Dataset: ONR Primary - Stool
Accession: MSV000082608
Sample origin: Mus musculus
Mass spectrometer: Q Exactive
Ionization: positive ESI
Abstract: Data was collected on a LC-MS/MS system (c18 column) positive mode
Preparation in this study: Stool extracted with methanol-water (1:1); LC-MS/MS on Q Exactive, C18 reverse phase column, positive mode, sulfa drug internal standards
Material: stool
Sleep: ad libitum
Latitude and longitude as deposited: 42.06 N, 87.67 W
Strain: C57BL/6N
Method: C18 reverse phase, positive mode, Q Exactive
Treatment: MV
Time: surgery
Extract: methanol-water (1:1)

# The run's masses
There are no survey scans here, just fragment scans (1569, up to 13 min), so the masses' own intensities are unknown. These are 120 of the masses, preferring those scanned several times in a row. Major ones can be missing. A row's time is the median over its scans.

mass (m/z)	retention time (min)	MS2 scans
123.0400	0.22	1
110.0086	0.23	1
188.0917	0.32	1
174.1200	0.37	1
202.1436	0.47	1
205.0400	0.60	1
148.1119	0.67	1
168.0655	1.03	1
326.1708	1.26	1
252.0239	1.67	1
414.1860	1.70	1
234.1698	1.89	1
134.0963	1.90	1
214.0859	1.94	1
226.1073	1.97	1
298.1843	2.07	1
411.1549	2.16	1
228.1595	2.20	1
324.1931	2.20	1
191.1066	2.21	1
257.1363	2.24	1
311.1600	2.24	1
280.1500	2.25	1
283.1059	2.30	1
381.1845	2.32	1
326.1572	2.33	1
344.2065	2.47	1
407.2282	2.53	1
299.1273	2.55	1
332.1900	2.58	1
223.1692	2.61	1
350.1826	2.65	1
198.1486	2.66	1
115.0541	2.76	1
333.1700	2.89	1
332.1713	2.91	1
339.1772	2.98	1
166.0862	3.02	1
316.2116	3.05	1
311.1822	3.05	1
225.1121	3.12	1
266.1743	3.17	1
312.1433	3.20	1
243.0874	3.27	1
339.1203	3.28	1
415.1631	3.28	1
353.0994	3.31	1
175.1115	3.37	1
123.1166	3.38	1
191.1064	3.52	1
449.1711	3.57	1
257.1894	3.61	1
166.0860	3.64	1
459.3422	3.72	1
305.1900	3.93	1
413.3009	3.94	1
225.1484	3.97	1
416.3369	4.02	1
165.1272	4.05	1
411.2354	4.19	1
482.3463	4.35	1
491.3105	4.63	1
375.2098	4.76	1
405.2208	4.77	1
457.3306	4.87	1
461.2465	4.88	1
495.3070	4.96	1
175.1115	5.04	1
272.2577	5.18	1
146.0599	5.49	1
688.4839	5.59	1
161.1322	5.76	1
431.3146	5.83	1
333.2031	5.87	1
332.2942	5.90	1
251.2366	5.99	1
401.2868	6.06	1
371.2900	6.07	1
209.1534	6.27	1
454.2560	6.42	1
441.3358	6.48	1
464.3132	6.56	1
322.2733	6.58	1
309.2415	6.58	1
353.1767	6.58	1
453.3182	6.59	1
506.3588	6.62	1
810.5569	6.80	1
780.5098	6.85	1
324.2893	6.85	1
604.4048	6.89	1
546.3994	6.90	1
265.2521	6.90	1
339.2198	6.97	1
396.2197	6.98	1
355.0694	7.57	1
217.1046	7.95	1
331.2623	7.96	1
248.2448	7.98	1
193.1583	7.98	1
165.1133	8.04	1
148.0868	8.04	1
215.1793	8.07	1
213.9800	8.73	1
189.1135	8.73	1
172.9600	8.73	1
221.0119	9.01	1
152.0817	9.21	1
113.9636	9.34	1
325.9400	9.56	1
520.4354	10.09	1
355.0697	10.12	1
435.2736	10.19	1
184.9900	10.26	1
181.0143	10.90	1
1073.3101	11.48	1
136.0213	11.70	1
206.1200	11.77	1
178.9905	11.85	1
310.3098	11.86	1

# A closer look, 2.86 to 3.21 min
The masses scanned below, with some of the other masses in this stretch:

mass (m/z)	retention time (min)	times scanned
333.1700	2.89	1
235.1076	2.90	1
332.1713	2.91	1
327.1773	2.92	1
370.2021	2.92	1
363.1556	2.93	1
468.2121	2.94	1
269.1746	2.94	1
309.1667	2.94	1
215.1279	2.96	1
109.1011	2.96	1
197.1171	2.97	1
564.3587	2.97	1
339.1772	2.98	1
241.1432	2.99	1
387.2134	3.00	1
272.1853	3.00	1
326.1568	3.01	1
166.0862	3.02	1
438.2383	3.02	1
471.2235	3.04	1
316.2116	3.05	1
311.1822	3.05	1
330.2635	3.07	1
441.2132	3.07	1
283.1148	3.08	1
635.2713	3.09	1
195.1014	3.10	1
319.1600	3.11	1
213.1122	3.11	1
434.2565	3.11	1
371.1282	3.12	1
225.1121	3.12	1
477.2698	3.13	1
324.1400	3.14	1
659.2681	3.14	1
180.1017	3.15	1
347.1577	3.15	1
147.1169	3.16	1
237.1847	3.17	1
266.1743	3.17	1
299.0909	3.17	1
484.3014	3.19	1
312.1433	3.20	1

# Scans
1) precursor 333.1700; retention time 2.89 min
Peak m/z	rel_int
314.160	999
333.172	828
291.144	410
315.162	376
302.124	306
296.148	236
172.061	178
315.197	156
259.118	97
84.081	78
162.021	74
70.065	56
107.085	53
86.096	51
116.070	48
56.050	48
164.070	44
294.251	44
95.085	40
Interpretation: Fragments with one fitting formula: 107.085 C8H11+, 86.096 C5H12N+, 84.081 C5H10N+, 70.065 C4H8N+.

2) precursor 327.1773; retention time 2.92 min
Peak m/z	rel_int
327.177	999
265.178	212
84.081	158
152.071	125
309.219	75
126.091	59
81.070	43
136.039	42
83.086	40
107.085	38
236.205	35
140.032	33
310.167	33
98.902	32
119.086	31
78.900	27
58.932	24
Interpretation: Fragments with one fitting formula: 152.071 C8H10NO2+, 119.086 C9H11+, 107.085 C8H11+, 84.081 C5H10N+, 83.086 C6H11+, 81.070 C6H9+. Possible markers: 84.081 (lysine or pipecolate immonium).

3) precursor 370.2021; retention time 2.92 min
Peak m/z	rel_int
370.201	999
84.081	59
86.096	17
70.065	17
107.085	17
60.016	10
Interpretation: Fragments with one fitting formula: 107.085 C8H11+, 86.096 C5H12N+, 84.081 C5H10N+, 70.065 C4H8N+. Possible markers: 86.096 (leucine or isoleucine immonium), 84.081 (lysine or pipecolate immonium), 70.065 (proline immonium). Tentative formulas, best first: C22H28NO4+, score 0.12.

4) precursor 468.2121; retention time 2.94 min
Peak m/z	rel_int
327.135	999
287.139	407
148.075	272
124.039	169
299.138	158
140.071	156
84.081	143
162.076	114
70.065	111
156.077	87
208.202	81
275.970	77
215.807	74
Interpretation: Tentative formulas, best first: C25H30N3O6+, score 0.77. If right, neutral C25H29N3O6, [M+H]+. Assuming C25H30N3O6+: peaks explained: 327.135 C18H19N2O4+, 299.138 C17H19N2O3+, 287.139 C16H19N2O3+, 162.076 C6H12NO4+, 156.077 C6H10N3O2+, 148.075 C9H10NO+, 140.071 C7H10NO2+, 124.039 C6H6NO2+, 84.081 C5H10N+, 70.065 C4H8N+.

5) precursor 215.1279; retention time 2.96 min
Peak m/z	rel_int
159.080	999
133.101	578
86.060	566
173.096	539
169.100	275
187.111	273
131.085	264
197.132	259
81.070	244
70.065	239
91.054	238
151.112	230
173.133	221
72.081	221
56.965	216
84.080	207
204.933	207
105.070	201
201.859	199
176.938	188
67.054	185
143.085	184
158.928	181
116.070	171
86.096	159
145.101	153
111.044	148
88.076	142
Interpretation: Mass differences fit CH2O2 + H2O to 151.112. Fragments with one fitting formula: 169.100 C13H13+, 151.112 C10H15O+, 111.044 C6H7O2+, 86.096 C5H12N+, 84.080 C5H10N+, 81.070 C6H9+, 72.081 C4H10N+, 70.065 C4H8N+, 67.054 C5H7+. Possible markers: 86.096 (leucine or isoleucine immonium), 84.080 (lysine or pipecolate immonium), 70.065 (proline immonium).

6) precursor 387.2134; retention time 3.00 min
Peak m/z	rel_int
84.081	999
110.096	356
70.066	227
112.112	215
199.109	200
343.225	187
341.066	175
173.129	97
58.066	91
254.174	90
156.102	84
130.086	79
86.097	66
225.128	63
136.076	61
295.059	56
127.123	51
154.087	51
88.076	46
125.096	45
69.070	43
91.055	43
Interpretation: Mass differences fit CO2 to 343.225. Fragments with one fitting formula: 136.076 C8H10NO+, 130.086 C6H12NO2+, 127.123 C7H15N2+, 112.112 C7H14N+, 110.096 C7H12N+, 86.097 C5H12N+, 84.081 C5H10N+, 70.066 C4H8N+, 58.066 C3H8N+. Possible markers: 84.081 (lysine or pipecolate immonium), 70.066 (proline immonium).

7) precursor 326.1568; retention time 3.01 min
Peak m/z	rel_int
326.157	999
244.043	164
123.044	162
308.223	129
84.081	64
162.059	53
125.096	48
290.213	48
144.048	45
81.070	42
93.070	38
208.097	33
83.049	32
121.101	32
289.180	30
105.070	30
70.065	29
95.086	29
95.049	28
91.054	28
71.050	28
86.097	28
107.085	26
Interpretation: Fragments with one fitting formula: 125.096 C8H13O+, 123.044 C7H7O2+, 121.101 C9H13+, 107.085 C8H11+, 105.070 C8H9+, 95.086 C7H11+, 95.049 C6H7O+, 93.070 C7H9+, 91.054 C7H7+, 86.097 C5H12N+, 84.081 C5H10N+, 83.049 C5H7O+, 81.070 C6H9+, 71.050 C4H7O+, 70.065 C4H8N+. Possible markers: 91.054 (benzyl or tropylium), 86.097 (leucine or isoleucine immonium), 84.081 (lysine or pipecolate immonium).

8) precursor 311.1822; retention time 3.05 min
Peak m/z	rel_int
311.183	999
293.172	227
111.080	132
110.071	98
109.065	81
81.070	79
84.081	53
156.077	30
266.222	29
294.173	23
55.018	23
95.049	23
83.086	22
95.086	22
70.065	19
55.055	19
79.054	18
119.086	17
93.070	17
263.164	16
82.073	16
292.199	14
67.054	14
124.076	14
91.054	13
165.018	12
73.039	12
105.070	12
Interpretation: Mass differences fit H2O to 293.172. Tentative formulas, best first: C13H23N6O3+, score 0.83. If right, neutral C13H22N6O3, [M+H]+. Assuming C13H23N6O3+: fragment formulas: 293.172 C13H21N6O2+, 156.077 C6H10N3O2+, 124.076 C7H10NO+, 119.086 C9H11+, 111.080 C7H11O+, 110.071 C5H8N3+, 109.065 C7H9O+, 105.070 C8H9+, 95.086 C7H11+, 95.049 C6H7O+, 93.070 C7H9+, 91.054 C7H7+, 84.081 C5H10N+, 83.086 C6H11+, 81.070 C6H9+, 79.054 C6H7+, 73.039 C2H5N2O+, 70.065 C4H8N+, 67.054 C5H7+, 55.055 C4H7+, 55.018 C3H3O+.

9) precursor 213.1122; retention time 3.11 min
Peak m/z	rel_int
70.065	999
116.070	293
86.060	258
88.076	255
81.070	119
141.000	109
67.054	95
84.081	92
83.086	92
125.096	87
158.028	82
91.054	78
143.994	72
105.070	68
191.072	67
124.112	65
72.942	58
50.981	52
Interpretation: Mass differences fit C5H8O4 to 81.070. Fragments with one fitting formula: 105.070 C8H9+, 91.054 C7H7+, 88.076 C4H10NO+, 84.081 C5H10N+, 83.086 C6H11+, 81.070 C6H9+, 70.065 C4H8N+, 67.054 C5H7+. Possible markers: 70.065 (proline immonium).

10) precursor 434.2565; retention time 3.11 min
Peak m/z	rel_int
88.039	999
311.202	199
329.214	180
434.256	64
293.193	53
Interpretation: Tentative formulas, best first: C21H40NO6S+, score 0.75. If right, neutral C21H39NO6S, [M+H]+. Assuming C21H40NO6S+: fragments: 329.214 C18H33O3S+, 311.202 C18H31O2S+, 293.193 C18H29OS+, 88.039 C3H6NO2+.

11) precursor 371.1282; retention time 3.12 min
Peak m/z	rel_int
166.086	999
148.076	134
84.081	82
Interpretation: Fragments with one fitting formula: 84.081 C5H10N+.

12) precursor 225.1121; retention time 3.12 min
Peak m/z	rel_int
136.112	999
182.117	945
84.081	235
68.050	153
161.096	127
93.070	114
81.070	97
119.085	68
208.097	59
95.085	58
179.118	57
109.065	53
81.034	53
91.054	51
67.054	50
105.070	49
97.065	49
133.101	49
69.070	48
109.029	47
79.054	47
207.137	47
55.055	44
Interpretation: Mass differences fit CH2O2 + H2O to 161.096, C5H8O4 to 93.070. Fragments with one fitting formula: 119.085 C9H11+, 109.065 C7H9O+, 95.085 C7H11+, 93.070 C7H9+, 91.054 C7H7+, 84.081 C5H10N+, 81.070 C6H9+, 81.034 C5H5O+, 68.050 C4H6N+, 67.054 C5H7+. Possible markers: 84.081 (lysine or pipecolate immonium).

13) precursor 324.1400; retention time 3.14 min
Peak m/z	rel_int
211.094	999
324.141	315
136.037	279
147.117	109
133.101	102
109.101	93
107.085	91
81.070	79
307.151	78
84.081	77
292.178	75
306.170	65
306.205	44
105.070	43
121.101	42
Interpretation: Best ion formula, uncertain: C14H23NNaO6+. Estimated probability 0.59.
Assigned peaks: 324.141 C14H23NNaO6+ (precursor); 211.094 C9H16NaO4+; 147.117 C11H15+; 136.037 C5H7NNaO2+; 133.101 C10H13+; 121.101 C9H13+; 109.101 C8H13+; 107.085 C8H11+; 105.070 C8H9+; 84.081 C5H10N+; 81.070 C6H9+

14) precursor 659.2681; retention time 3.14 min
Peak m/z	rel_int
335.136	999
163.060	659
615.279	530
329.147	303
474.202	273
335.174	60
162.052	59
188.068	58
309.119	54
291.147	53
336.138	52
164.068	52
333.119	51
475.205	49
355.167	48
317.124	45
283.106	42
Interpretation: Best ion formula, uncertain: C33H40N4NaO9+. Estimated probability 0.74.
Assigned peaks: 615.279 C32H40N4NaO7+; 355.167 C23H24NaO2+; 329.147 C16H22N2NaO4+; 291.147 C17H20N2NaO+; 283.106 C14H16N2NaO3+; 188.068 C9H11NNaO2+; 164.068 C7H11NNaO2+; 162.052 C7H9NNaO2+

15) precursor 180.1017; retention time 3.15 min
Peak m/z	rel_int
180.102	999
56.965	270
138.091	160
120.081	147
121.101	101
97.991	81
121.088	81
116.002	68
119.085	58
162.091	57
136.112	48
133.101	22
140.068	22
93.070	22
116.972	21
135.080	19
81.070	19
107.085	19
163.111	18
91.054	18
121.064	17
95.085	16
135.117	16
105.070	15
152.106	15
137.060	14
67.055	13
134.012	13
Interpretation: Ion formula C10H14NO2+; adduct and structure open. Estimated probability 0.99.
Assigned peaks: 180.102 C10H14NO2+ (precursor); 162.091 C10H12NO+; 152.106 C9H14NO+; 138.091 C8H12NO+; 137.060 C8H9O2+; 136.112 C9H14N+; 135.080 C9H11O+; 121.101 C9H13+; 121.088 C8H11N+•; 121.064 C8H9O+; 120.081 C8H10N+; 119.085 C9H11+; 107.085 C8H11+; 105.070 C8H9+; 95.085 C7H11+; 93.070 C7H9+; 91.054 C7H7+; 81.070 C6H9+; 67.055 C5H7+

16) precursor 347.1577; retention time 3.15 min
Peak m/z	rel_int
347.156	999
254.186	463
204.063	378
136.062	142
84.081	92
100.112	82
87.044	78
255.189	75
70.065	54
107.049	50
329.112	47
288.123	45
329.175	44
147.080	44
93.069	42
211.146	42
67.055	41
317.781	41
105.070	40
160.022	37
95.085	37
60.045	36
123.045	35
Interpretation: Ion formula C16H24N2NaO5+; adduct and structure open. Another ion of the same compound would help confirm this. Estimated probability 0.91.
Assigned peaks: 347.156 C16H24N2NaO5+ (precursor); 288.123 C16H18NO4+; 204.063 C9H11NNaO3+; 160.022 C3H7NNaO5+; 147.080 C10H11O+; 107.049 C7H7O+; 105.070 C8H9+; 100.112 C6H14N+; 95.085 C7H11+; 93.069 C7H9+; 87.044 C4H7O2+; 84.081 C5H10N+; 70.065 C4H8N+; 60.045 C2H6NO+

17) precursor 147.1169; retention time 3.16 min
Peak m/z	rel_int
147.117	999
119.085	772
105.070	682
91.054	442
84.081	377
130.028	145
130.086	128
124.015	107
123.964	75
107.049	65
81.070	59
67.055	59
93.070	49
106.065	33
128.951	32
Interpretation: Mass differences fit C2H4 to 119.085, C3H6 to 105.070, C4H8 to 91.054. Fragments with one fitting formula: 119.085 C9H11+, 105.070 C8H9+, 93.070 C7H9+, 91.054 C7H7+, 81.070 C6H9+, 67.055 C5H7+. Possible markers: 91.054 (benzyl or tropylium).

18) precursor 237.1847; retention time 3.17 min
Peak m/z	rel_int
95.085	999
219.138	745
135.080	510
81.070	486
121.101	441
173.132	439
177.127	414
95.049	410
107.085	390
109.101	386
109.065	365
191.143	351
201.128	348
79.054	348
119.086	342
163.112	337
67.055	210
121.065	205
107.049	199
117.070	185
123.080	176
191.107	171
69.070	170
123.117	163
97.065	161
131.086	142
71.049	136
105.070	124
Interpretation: Mass differences fit C2H6O to 191.143. Fragments with one fitting formula: 163.112 C11H15O+, 135.080 C9H11O+, 123.117 C9H15+, 123.080 C8H11O+, 121.101 C9H13+, 121.065 C8H9O+, 119.086 C9H11+, 109.101 C8H13+, 109.065 C7H9O+, 107.085 C8H11+, 107.049 C7H7O+, 105.070 C8H9+, 97.065 C6H9O+, 95.085 C7H11+, 95.049 C6H7O+, 81.070 C6H9+, 79.054 C6H7+, 71.049 C4H7O+, 69.070 C5H9+, 67.055 C5H7+.

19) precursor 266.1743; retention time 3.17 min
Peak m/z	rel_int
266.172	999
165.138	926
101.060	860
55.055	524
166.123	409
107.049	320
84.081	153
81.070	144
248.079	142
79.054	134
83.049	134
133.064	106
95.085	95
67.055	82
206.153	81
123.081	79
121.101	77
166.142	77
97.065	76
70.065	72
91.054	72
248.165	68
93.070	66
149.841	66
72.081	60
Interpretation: Fragments with one fitting formula: 166.123 C10H16NO+, 123.081 C8H11O+, 121.101 C9H13+, 107.049 C7H7O+, 101.060 C5H9O2+, 97.065 C6H9O+, 95.085 C7H11+, 93.070 C7H9+, 91.054 C7H7+, 84.081 C5H10N+, 83.049 C5H7O+, 81.070 C6H9+, 79.054 C6H7+, 72.081 C4H10N+, 70.065 C4H8N+, 67.055 C5H7+, 55.055 C4H7+. Possible markers: 84.081 (lysine or pipecolate immonium).

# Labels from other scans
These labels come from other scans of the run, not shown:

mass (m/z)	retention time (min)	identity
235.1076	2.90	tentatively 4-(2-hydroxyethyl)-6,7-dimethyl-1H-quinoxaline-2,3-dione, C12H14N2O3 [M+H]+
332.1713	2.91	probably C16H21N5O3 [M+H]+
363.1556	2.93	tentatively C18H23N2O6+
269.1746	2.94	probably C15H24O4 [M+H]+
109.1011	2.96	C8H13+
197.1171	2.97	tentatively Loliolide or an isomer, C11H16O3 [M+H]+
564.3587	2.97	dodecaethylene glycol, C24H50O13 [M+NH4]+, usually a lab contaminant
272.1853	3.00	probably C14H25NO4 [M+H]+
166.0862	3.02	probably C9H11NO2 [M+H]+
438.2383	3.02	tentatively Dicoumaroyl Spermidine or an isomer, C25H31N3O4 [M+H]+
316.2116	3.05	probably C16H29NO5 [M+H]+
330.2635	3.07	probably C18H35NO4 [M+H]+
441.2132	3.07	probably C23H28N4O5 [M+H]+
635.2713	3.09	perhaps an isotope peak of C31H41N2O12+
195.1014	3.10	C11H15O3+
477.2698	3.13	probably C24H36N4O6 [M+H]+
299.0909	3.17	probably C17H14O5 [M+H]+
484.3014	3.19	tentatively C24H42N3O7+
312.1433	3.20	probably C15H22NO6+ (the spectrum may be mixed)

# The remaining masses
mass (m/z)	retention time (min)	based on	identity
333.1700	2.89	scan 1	unknown
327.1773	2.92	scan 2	unknown
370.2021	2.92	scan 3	unknown
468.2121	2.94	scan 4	unknown
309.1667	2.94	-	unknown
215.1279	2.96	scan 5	unknown
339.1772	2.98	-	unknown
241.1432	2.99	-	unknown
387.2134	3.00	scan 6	unknown
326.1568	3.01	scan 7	unknown
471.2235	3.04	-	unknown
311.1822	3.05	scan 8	unknown
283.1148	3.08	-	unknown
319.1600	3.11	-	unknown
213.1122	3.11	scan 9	unknown
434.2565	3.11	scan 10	unknown
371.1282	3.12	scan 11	unknown
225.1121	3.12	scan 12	unknown
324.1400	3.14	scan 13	tentatively C14H23NNaO6+
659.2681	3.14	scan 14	tentatively C33H40N4NaO9+
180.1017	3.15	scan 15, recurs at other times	C10H14NO2+ (perhaps background, or a peak's tail)
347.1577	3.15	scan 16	probably C16H24N2NaO5+
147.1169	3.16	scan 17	unknown
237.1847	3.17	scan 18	unknown
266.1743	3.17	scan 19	unknown